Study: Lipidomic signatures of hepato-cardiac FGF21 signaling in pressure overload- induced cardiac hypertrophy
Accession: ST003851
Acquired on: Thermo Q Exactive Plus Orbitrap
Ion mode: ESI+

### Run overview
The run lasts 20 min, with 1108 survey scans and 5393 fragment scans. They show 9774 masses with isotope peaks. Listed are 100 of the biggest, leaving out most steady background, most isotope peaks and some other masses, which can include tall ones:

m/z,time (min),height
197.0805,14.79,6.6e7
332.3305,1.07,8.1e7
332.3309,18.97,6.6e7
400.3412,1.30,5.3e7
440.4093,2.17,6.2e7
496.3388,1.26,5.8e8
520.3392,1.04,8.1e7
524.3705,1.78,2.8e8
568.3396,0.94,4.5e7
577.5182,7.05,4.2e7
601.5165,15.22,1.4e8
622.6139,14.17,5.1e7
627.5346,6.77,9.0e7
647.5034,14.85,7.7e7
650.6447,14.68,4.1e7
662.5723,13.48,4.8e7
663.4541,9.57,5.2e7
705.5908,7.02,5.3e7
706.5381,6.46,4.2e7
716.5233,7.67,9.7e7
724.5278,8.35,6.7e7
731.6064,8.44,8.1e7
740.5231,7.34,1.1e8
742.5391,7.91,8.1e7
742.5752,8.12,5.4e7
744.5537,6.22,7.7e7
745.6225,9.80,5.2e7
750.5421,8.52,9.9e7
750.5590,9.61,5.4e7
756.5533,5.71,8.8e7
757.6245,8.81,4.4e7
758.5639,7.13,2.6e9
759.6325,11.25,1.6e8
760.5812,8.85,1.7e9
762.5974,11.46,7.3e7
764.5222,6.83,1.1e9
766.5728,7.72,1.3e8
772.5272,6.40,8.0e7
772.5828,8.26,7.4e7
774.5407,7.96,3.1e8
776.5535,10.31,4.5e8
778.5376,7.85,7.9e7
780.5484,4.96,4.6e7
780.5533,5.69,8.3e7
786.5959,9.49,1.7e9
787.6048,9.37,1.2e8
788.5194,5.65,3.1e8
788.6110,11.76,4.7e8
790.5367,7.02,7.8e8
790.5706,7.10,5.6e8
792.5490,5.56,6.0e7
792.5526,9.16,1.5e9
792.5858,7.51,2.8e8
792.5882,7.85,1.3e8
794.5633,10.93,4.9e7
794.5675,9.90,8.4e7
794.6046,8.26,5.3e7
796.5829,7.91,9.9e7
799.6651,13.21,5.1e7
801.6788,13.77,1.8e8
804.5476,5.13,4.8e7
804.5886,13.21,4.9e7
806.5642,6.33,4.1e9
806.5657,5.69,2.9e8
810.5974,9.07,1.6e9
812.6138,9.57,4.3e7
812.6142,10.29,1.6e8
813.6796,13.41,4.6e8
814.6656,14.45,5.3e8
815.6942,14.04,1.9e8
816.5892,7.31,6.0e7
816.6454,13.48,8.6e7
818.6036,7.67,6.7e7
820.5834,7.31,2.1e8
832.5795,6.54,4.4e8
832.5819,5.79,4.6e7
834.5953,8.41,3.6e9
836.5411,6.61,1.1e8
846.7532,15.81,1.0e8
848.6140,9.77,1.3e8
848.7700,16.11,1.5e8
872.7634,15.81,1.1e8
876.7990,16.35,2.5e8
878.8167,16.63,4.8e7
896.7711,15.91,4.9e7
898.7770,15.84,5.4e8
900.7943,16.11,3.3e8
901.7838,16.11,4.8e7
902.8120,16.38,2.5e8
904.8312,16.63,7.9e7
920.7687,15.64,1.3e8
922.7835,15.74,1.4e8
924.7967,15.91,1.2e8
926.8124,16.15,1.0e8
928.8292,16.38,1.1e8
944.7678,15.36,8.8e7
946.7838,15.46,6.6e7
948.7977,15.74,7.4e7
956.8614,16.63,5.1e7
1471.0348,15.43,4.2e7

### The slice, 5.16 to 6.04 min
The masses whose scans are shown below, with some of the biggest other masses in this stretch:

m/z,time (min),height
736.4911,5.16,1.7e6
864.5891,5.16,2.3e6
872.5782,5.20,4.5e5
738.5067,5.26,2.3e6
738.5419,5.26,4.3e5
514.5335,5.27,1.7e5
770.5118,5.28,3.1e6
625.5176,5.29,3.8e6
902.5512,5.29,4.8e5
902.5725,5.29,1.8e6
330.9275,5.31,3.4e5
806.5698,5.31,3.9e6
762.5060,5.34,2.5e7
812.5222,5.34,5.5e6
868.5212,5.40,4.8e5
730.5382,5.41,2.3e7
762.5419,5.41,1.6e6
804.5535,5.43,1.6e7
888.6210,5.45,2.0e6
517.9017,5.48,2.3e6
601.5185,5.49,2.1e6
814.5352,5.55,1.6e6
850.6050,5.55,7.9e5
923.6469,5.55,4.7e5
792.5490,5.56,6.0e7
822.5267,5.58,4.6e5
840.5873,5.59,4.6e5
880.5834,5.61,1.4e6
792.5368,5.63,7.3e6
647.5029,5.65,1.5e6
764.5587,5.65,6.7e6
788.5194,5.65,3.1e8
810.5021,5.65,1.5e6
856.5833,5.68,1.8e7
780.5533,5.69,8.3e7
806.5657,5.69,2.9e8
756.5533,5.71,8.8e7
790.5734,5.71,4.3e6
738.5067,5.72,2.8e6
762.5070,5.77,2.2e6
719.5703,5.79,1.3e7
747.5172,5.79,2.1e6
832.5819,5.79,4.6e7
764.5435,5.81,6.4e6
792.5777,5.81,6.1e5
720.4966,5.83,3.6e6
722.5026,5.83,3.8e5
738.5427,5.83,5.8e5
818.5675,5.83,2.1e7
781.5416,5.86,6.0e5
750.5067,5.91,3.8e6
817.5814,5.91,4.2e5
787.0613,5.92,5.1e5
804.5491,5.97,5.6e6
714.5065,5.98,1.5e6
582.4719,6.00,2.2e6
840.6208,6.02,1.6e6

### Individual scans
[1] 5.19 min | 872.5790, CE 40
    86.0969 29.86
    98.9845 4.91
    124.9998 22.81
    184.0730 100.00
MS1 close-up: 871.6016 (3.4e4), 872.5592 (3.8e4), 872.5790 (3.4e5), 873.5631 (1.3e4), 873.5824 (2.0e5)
Tentative composition C50H83NO9P+. Another ion of the same compound would help confirm this.
Assigned peaks:
- 86.0969 C5H12N+
- 98.9845 H4O4P+
- 124.9998 C2H6O4P+

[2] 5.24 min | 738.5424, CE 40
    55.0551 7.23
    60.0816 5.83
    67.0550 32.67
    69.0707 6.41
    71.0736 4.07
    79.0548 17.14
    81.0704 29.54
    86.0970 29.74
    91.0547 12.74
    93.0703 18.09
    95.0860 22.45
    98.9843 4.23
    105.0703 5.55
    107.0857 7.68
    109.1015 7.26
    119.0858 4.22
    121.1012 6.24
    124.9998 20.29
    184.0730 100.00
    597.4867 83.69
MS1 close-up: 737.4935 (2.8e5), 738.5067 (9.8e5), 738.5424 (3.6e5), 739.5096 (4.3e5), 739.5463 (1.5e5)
Ion C42H77NO7P+, likely [M+H]+ of C42H76NO7P; structure open. Class: Glycerophospholipids. This scan alone may not settle the call. The spectrum may be mixed.
Assigned peaks:
- 55.0551 C4H7+
- 60.0816 C3H10N+
- 67.0550 C5H7+
- 69.0707 C5H9+
- 79.0548 C6H7+
- 81.0704 C6H9+
- 86.0970 C5H12N+
- 91.0547 C7H7+
- 93.0703 C7H9+
- 95.0860 C7H11+
- 98.9843 H4O4P+
- 105.0703 C8H9+
- 107.0857 C8H11+
- 109.1015 C8H13+
- 119.0858 C9H11+
- 121.1012 C9H13+
- 124.9998 C2H6O4P+

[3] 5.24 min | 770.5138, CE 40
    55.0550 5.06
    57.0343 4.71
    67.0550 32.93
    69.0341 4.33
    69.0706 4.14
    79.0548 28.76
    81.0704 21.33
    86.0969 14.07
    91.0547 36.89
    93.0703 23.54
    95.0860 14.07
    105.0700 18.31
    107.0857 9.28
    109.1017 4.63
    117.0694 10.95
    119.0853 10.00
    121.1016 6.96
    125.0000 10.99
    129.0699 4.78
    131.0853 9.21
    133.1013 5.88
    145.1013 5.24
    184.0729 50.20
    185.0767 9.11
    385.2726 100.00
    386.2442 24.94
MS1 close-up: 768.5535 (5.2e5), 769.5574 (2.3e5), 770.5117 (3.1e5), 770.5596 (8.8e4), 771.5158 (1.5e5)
Tentative composition C45H73NO7P+. Class: Glycerophospholipids.
Assigned peaks:
- 55.0550 C4H7+
- 57.0343 C3H5O+
- 67.0550 C5H7+
- 69.0341 C4H5O+
- 69.0706 C5H9+
- 79.0548 C6H7+
- 81.0704 C6H9+
- 86.0969 C5H12N+
- 91.0547 C7H7+
- 93.0703 C7H9+
- 95.0860 C7H11+
- 105.0700 C8H9+
- 107.0857 C8H11+
- 109.1017 C8H13+
- 117.0694 C9H9+
- 119.0853 C9H11+
- 121.1016 C9H13+
- 125.0000 C2H6O4P+
- 129.0699 C10H9+
- 131.0853 C10H11+
- 133.1013 C10H13+
- 145.1013 C11H13+

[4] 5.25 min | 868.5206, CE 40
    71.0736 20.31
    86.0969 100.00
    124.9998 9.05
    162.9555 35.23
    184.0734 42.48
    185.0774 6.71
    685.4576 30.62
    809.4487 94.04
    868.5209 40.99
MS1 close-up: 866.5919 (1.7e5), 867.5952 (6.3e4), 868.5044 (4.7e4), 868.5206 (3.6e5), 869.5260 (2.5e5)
Neutral losses: C3H9N to 809.4487. By mass alone: 86.0969 C5H12N+. No formula scored well. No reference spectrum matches.

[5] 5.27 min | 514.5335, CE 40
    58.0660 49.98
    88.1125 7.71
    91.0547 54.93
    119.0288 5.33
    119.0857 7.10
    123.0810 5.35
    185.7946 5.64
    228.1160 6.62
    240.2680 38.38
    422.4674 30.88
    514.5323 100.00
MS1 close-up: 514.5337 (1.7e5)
Formula candidates: C36H68N+, score 0.79. Assuming C36H68N+: assigned ions: 240.2680 C16H34N+, 119.0857 C9H11+, 91.0547 C7H7+, 88.1125 C5H14N+, 58.0660 C3H8N+. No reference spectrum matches.

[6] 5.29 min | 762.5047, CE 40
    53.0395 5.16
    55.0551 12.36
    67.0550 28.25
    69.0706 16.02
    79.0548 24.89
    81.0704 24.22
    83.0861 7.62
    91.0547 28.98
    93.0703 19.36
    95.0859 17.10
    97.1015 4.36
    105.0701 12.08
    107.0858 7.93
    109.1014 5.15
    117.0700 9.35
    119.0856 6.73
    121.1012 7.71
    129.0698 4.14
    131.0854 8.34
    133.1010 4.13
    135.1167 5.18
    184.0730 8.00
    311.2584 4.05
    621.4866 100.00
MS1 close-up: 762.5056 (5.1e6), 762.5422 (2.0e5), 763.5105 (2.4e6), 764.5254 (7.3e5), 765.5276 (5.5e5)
Ion formula C43H73NO8P+; adduct and structure open.
Assigned peaks:
- 53.0395 C4H5+
- 55.0551 C4H7+
- 67.0550 C5H7+
- 69.0706 C5H9+
- 79.0548 C6H7+
- 81.0704 C6H9+
- 83.0861 C6H11+
- 91.0547 C7H7+
- 93.0703 C7H9+
- 95.0859 C7H11+
- 97.1015 C7H13+
- 105.0701 C8H9+
- 107.0858 C8H11+
- 109.1014 C8H13+
- 117.0700 C9H9+
- 119.0856 C9H11+
- 121.1012 C9H13+
- 129.0698 C10H9+
- 131.0854 C10H11+
- 133.1010 C10H13+
- 135.1167 C10H15+
- 311.2584 C19H35O3+

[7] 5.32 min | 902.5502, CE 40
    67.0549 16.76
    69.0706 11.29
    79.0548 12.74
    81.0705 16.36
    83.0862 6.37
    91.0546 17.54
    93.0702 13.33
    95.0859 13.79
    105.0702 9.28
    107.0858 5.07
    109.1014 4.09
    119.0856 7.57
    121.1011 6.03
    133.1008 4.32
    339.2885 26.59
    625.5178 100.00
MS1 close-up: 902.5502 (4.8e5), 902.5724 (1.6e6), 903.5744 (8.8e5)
By mass alone: 121.1011 C9H13+, 119.0856 C9H11+, 107.0858 C8H11+, 105.0702 C8H9+, 95.0859 C7H11+, 93.0702 C7H9+, 91.0546 C7H7+, 83.0862 C6H11+, 81.0705 C6H9+, 79.0548 C6H7+, 69.0706 C5H9+, 67.0549 C5H7+. Often a marker: 91.0546 (benzyl or tropylium); isomers are possible. No formula scored well. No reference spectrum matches. The spectrum may be mixed.

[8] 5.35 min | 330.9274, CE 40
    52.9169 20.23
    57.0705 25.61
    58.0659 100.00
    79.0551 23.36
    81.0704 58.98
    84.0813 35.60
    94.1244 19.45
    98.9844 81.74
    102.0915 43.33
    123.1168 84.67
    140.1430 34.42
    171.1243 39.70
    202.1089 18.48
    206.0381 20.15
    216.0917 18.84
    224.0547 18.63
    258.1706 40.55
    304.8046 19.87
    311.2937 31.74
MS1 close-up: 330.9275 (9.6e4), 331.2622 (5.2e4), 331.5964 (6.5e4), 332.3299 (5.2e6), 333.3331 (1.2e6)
By mass alone: 123.1168 C9H15+, 84.0813 C5H10N+, 81.0704 C6H9+, 79.0551 C6H7+, 58.0659 C3H8N+, 57.0705 C4H9+. Often a marker: 84.0813 (lysine or pipecolate immonium); isomers are possible. No formula scored well. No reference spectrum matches.

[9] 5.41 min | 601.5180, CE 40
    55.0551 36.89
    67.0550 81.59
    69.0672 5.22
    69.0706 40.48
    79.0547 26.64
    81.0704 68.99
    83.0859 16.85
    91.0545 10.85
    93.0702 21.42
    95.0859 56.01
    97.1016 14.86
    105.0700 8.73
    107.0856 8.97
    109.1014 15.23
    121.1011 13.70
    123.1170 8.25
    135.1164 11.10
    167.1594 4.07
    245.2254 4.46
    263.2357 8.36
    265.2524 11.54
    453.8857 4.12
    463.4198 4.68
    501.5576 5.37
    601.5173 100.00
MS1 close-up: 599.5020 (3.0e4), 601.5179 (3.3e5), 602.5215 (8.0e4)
Ion C39H69O4+, likely [M+H-H2O]+ of C39H70O5; structure open.
Assigned peaks:
- 55.0551 C4H7+
- 67.0550 C5H7+
- 69.0706 C5H9+
- 79.0547 C6H7+
- 81.0704 C6H9+
- 83.0859 C6H11+
- 91.0545 C7H7+
- 93.0702 C7H9+
- 95.0859 C7H11+
- 97.1016 C7H13+
- 105.0700 C8H9+
- 107.0856 C8H11+
- 109.1014 C8H13+
- 121.1011 C9H13+
- 123.1170 C9H15+
- 135.1164 C10H15+
- 265.2524 C18H33O+
- 601.5173 C39H69O4+ (precursor)

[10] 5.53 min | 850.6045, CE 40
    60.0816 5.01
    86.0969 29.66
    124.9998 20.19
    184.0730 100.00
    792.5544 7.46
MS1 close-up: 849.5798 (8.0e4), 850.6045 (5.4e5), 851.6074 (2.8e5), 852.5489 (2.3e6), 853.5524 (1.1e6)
By mass alone: 86.0969 C5H12N+, 60.0816 C3H10N+. No formula scored well. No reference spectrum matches.

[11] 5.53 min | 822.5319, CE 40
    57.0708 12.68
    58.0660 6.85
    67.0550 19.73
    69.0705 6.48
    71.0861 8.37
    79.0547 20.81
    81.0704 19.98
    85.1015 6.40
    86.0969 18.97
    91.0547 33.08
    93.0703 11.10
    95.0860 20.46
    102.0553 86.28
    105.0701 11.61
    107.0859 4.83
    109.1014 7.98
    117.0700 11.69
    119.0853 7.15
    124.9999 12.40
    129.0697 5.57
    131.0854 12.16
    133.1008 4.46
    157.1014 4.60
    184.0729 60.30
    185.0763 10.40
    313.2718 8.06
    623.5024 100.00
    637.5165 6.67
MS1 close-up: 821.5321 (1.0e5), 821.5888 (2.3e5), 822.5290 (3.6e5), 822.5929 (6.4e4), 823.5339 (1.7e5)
Ion C45H77NO10P+, likely [M+H]+ of C45H76NO10P; structure open.
Assigned peaks:
- 57.0708 C4H9+
- 58.0660 C3H8N+
- 67.0550 C5H7+
- 69.0705 C5H9+
- 71.0861 C5H11+
- 79.0547 C6H7+
- 81.0704 C6H9+
- 85.1015 C6H13+
- 86.0969 C5H12N+
- 91.0547 C7H7+
- 93.0703 C7H9+
- 95.0860 C7H11+
- 102.0553 C4H8NO2+
- 105.0701 C8H9+
- 107.0859 C8H11+
- 109.1014 C8H13+
- 117.0700 C9H9+
- 119.0853 C9H11+
- 124.9999 C2H6O4P+
- 129.0697 C10H9+
- 131.0854 C10H11+
- 133.1008 C10H13+
- 157.1014 C12H13+
Candidates for C45H76NO10P [M+H]+, with the chance of each:
- CCC=CCC=CCC=CCC=CCC=CCC=CCCC(=O)OC(COC(=O)CCCCCCCCCCCCCCC)COP(=O)(O)OCCNCC(=O)O (in silico): 15%
- CCC=CCC=CCC=CCC=CCC=CCC=CCCC(=O)OC(COC(=O)CCCCCCCCCCCCCCC)COP(=O)(O)OCCN(C)C(=O)O (in silico): 3%
- something else: 82%

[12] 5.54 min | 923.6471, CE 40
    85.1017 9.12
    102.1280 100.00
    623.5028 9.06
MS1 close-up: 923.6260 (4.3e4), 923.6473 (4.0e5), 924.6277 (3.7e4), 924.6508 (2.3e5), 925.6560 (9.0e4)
By mass alone: 102.1280 C6H16N+, 85.1017 C6H13+. No formula scored well. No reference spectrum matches.

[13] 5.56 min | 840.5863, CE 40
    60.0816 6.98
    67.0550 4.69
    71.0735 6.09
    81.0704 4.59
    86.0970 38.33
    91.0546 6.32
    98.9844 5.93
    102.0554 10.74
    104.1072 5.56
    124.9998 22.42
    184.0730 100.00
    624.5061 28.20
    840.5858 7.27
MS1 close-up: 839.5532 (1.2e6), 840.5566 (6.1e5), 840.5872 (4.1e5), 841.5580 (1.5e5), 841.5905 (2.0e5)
By mass alone: 104.1072 C5H14NO+, 102.0554 C4H8NO2+, 91.0546 C7H7+, 86.0970 C5H12N+, 60.0816 C3H10N+. No formula scored well. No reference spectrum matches. The spectrum may be mixed.

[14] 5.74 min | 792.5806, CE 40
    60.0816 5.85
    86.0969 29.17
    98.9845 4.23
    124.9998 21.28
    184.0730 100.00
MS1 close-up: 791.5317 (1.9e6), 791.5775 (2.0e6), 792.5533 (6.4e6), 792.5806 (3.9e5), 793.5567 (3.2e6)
A weak lead: PC O-38:7, C46H80NO7P, [M+H]+. The selected precursor is its M+2 isotope peak. The spectrum may be mixed.

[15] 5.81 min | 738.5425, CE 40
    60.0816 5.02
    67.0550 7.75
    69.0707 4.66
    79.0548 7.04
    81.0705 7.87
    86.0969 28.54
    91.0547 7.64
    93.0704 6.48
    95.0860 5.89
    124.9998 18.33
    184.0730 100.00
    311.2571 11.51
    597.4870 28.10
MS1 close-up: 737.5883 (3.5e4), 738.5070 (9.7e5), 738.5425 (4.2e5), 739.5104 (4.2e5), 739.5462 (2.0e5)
A weak lead: PC O-34:5, C42H76NO7P, [M+H]+. The spectrum may be mixed.
Assigned peaks:
- 60.0816 C3H10N+
- 67.0550 C5H7+
- 69.0707 C5H9+
- 79.0548 C6H7+
- 81.0705 C6H9+
- 86.0969 C5H12N+
- 91.0547 C7H7+
- 93.0704 C7H9+
- 95.0860 C7H11+
- 124.9998 C2H6O4P+
- 311.2571 C19H35O3+

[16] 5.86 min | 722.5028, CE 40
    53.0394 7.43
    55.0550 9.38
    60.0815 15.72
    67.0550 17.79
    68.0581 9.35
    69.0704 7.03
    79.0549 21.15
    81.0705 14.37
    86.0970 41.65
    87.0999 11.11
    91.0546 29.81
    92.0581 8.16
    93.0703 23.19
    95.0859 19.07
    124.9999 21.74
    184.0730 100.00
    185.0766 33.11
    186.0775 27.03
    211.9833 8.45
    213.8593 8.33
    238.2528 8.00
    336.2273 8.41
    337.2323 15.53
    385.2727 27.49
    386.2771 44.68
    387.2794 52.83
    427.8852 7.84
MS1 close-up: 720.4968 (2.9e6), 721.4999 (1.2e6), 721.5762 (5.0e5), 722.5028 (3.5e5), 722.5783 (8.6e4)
By mass alone: 95.0859 C7H11+, 93.0703 C7H9+, 91.0546 C7H7+, 86.0970 C5H12N+, 81.0705 C6H9+, 79.0549 C6H7+, 69.0704 C5H9+, 67.0550 C5H7+, 60.0815 C3H10N+, 55.0550 C4H7+, 53.0394 C4H5+. Often a marker: 91.0546 (benzyl or tropylium); isomers are possible. No formula scored well. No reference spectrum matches.

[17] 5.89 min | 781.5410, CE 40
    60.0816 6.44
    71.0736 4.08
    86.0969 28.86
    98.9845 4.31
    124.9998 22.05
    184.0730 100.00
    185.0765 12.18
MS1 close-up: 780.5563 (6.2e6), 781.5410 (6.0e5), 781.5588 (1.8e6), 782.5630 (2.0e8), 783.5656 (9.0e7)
By mass alone: 86.0969 C5H12N+, 60.0816 C3H10N+. No formula scored well. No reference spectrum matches. The spectrum may be mixed.

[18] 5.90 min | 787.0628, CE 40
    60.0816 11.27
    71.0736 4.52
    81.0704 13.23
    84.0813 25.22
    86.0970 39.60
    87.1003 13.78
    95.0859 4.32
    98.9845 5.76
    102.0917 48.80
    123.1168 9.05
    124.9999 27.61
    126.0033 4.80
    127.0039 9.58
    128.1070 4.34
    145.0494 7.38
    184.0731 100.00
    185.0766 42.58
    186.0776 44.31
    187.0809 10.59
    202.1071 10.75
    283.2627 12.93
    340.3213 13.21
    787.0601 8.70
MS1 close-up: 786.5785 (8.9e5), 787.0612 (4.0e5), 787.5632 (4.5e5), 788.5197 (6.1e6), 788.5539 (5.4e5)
By mass alone: 127.0039 C5H3O4+, 123.1168 C9H15+, 86.0970 C5H12N+, 84.0813 C5H10N+, 81.0704 C6H9+, 60.0816 C3H10N+. Often a marker: 84.0813 (lysine or pipecolate immonium); isomers are possible. No formula scored well. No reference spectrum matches. The spectrum may be mixed.

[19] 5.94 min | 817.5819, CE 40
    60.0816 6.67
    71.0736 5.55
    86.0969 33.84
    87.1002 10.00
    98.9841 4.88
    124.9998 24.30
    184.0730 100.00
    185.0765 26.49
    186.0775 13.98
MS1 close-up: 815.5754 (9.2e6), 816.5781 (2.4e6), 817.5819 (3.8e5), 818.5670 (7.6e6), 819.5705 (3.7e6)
Tentative composition C47H82N2O7P+. Another ion of the same compound would help confirm this.
Assigned peaks:
- 60.0816 C3H10N+
- 86.0969 C5H12N+
- 98.9841 H4O4P+
- 124.9998 C2H6O4P+

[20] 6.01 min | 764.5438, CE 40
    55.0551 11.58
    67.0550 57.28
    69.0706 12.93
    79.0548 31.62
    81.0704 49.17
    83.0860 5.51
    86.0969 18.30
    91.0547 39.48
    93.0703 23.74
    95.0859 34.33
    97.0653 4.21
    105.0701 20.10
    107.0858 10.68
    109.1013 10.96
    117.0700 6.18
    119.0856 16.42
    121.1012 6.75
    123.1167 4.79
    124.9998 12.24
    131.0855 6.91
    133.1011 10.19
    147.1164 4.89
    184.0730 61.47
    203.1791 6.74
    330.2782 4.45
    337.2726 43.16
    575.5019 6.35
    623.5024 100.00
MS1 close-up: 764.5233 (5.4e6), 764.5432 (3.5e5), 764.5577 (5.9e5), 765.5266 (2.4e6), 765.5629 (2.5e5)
Tentative composition C40H79NO10P+. Class: Glycerophospholipids. The spectrum may be mixed.
Assigned peaks:
- 55.0551 C4H7+
- 67.0550 C5H7+
- 69.0706 C5H9+
- 79.0548 C6H7+
- 81.0704 C6H9+
- 83.0860 C6H11+
- 91.0547 C7H7+
- 93.0703 C7H9+
- 95.0859 C7H11+
- 97.0653 C6H9O+
- 105.0701 C8H9+
- 107.0858 C8H11+
- 109.1013 C8H13+
- 117.0700 C9H9+
- 119.0856 C9H11+
- 121.1012 C9H13+
- 123.1167 C9H15+
- 124.9998 C2H6O4P+
- 131.0855 C10H11+
- 133.1011 C10H13+
- 147.1164 C11H15+
- 203.1791 C15H23+
- 337.2726 C21H37O3+
- 575.5019 C37H67O4+
- 623.5024 C34H72O7P+ (C6H7NO3 lost)

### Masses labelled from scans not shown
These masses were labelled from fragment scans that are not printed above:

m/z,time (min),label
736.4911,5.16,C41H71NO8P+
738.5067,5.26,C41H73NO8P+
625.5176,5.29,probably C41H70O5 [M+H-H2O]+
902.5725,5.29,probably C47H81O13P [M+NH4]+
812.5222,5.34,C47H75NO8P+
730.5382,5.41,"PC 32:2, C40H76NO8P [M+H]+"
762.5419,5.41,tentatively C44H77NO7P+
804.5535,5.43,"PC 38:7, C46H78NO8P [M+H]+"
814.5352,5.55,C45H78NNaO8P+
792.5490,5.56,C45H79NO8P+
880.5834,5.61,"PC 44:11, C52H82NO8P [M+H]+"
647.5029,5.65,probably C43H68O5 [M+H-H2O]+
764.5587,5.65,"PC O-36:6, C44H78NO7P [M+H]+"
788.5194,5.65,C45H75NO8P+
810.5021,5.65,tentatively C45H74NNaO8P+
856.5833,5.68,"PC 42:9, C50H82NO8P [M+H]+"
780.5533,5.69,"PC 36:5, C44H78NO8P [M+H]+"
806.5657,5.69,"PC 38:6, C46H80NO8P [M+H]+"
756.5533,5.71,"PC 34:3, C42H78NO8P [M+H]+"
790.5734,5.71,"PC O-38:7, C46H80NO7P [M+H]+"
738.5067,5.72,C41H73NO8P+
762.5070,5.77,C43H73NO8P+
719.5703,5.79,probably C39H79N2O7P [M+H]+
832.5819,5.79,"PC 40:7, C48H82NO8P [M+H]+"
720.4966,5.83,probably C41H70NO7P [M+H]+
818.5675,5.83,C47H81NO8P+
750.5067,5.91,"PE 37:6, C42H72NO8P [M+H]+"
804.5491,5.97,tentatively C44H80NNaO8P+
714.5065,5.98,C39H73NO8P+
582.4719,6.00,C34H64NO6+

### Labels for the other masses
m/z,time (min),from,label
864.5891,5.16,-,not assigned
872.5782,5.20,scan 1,tentatively C50H83NO9P+
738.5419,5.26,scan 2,probably C42H76NO7P [M+H]+ (the spectrum may be mixed)
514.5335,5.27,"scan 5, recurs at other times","not assigned (perhaps background, or a peak's tail)"
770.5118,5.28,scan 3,tentatively C45H73NO7P+
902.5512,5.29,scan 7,not assigned
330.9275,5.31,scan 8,not assigned
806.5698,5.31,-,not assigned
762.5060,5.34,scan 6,C43H73NO8P+
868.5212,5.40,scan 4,not assigned
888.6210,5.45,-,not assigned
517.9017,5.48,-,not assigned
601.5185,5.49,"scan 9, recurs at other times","probably C39H70O5 [M+H-H2O]+ (perhaps background, or a peak's tail)"
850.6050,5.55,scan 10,not assigned
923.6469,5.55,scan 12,not assigned
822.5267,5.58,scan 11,probably C45H76NO10P [M+H]+
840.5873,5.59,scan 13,not assigned
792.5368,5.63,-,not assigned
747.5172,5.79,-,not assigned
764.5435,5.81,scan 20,tentatively C40H79NO10P+ (the spectrum may be mixed)
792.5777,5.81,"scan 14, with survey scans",probably an isotope peak of 790.5734
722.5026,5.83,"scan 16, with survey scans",probably an isotope peak of 720.4966
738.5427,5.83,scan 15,"tentatively PC O-34:5, C42H76NO7P [M+H]+ (the spectrum may be mixed)"
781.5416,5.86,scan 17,not assigned
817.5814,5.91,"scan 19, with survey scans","probably an isotope peak of 814.5723, and not the ion that its scan alone suggests"
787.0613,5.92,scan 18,not assigned
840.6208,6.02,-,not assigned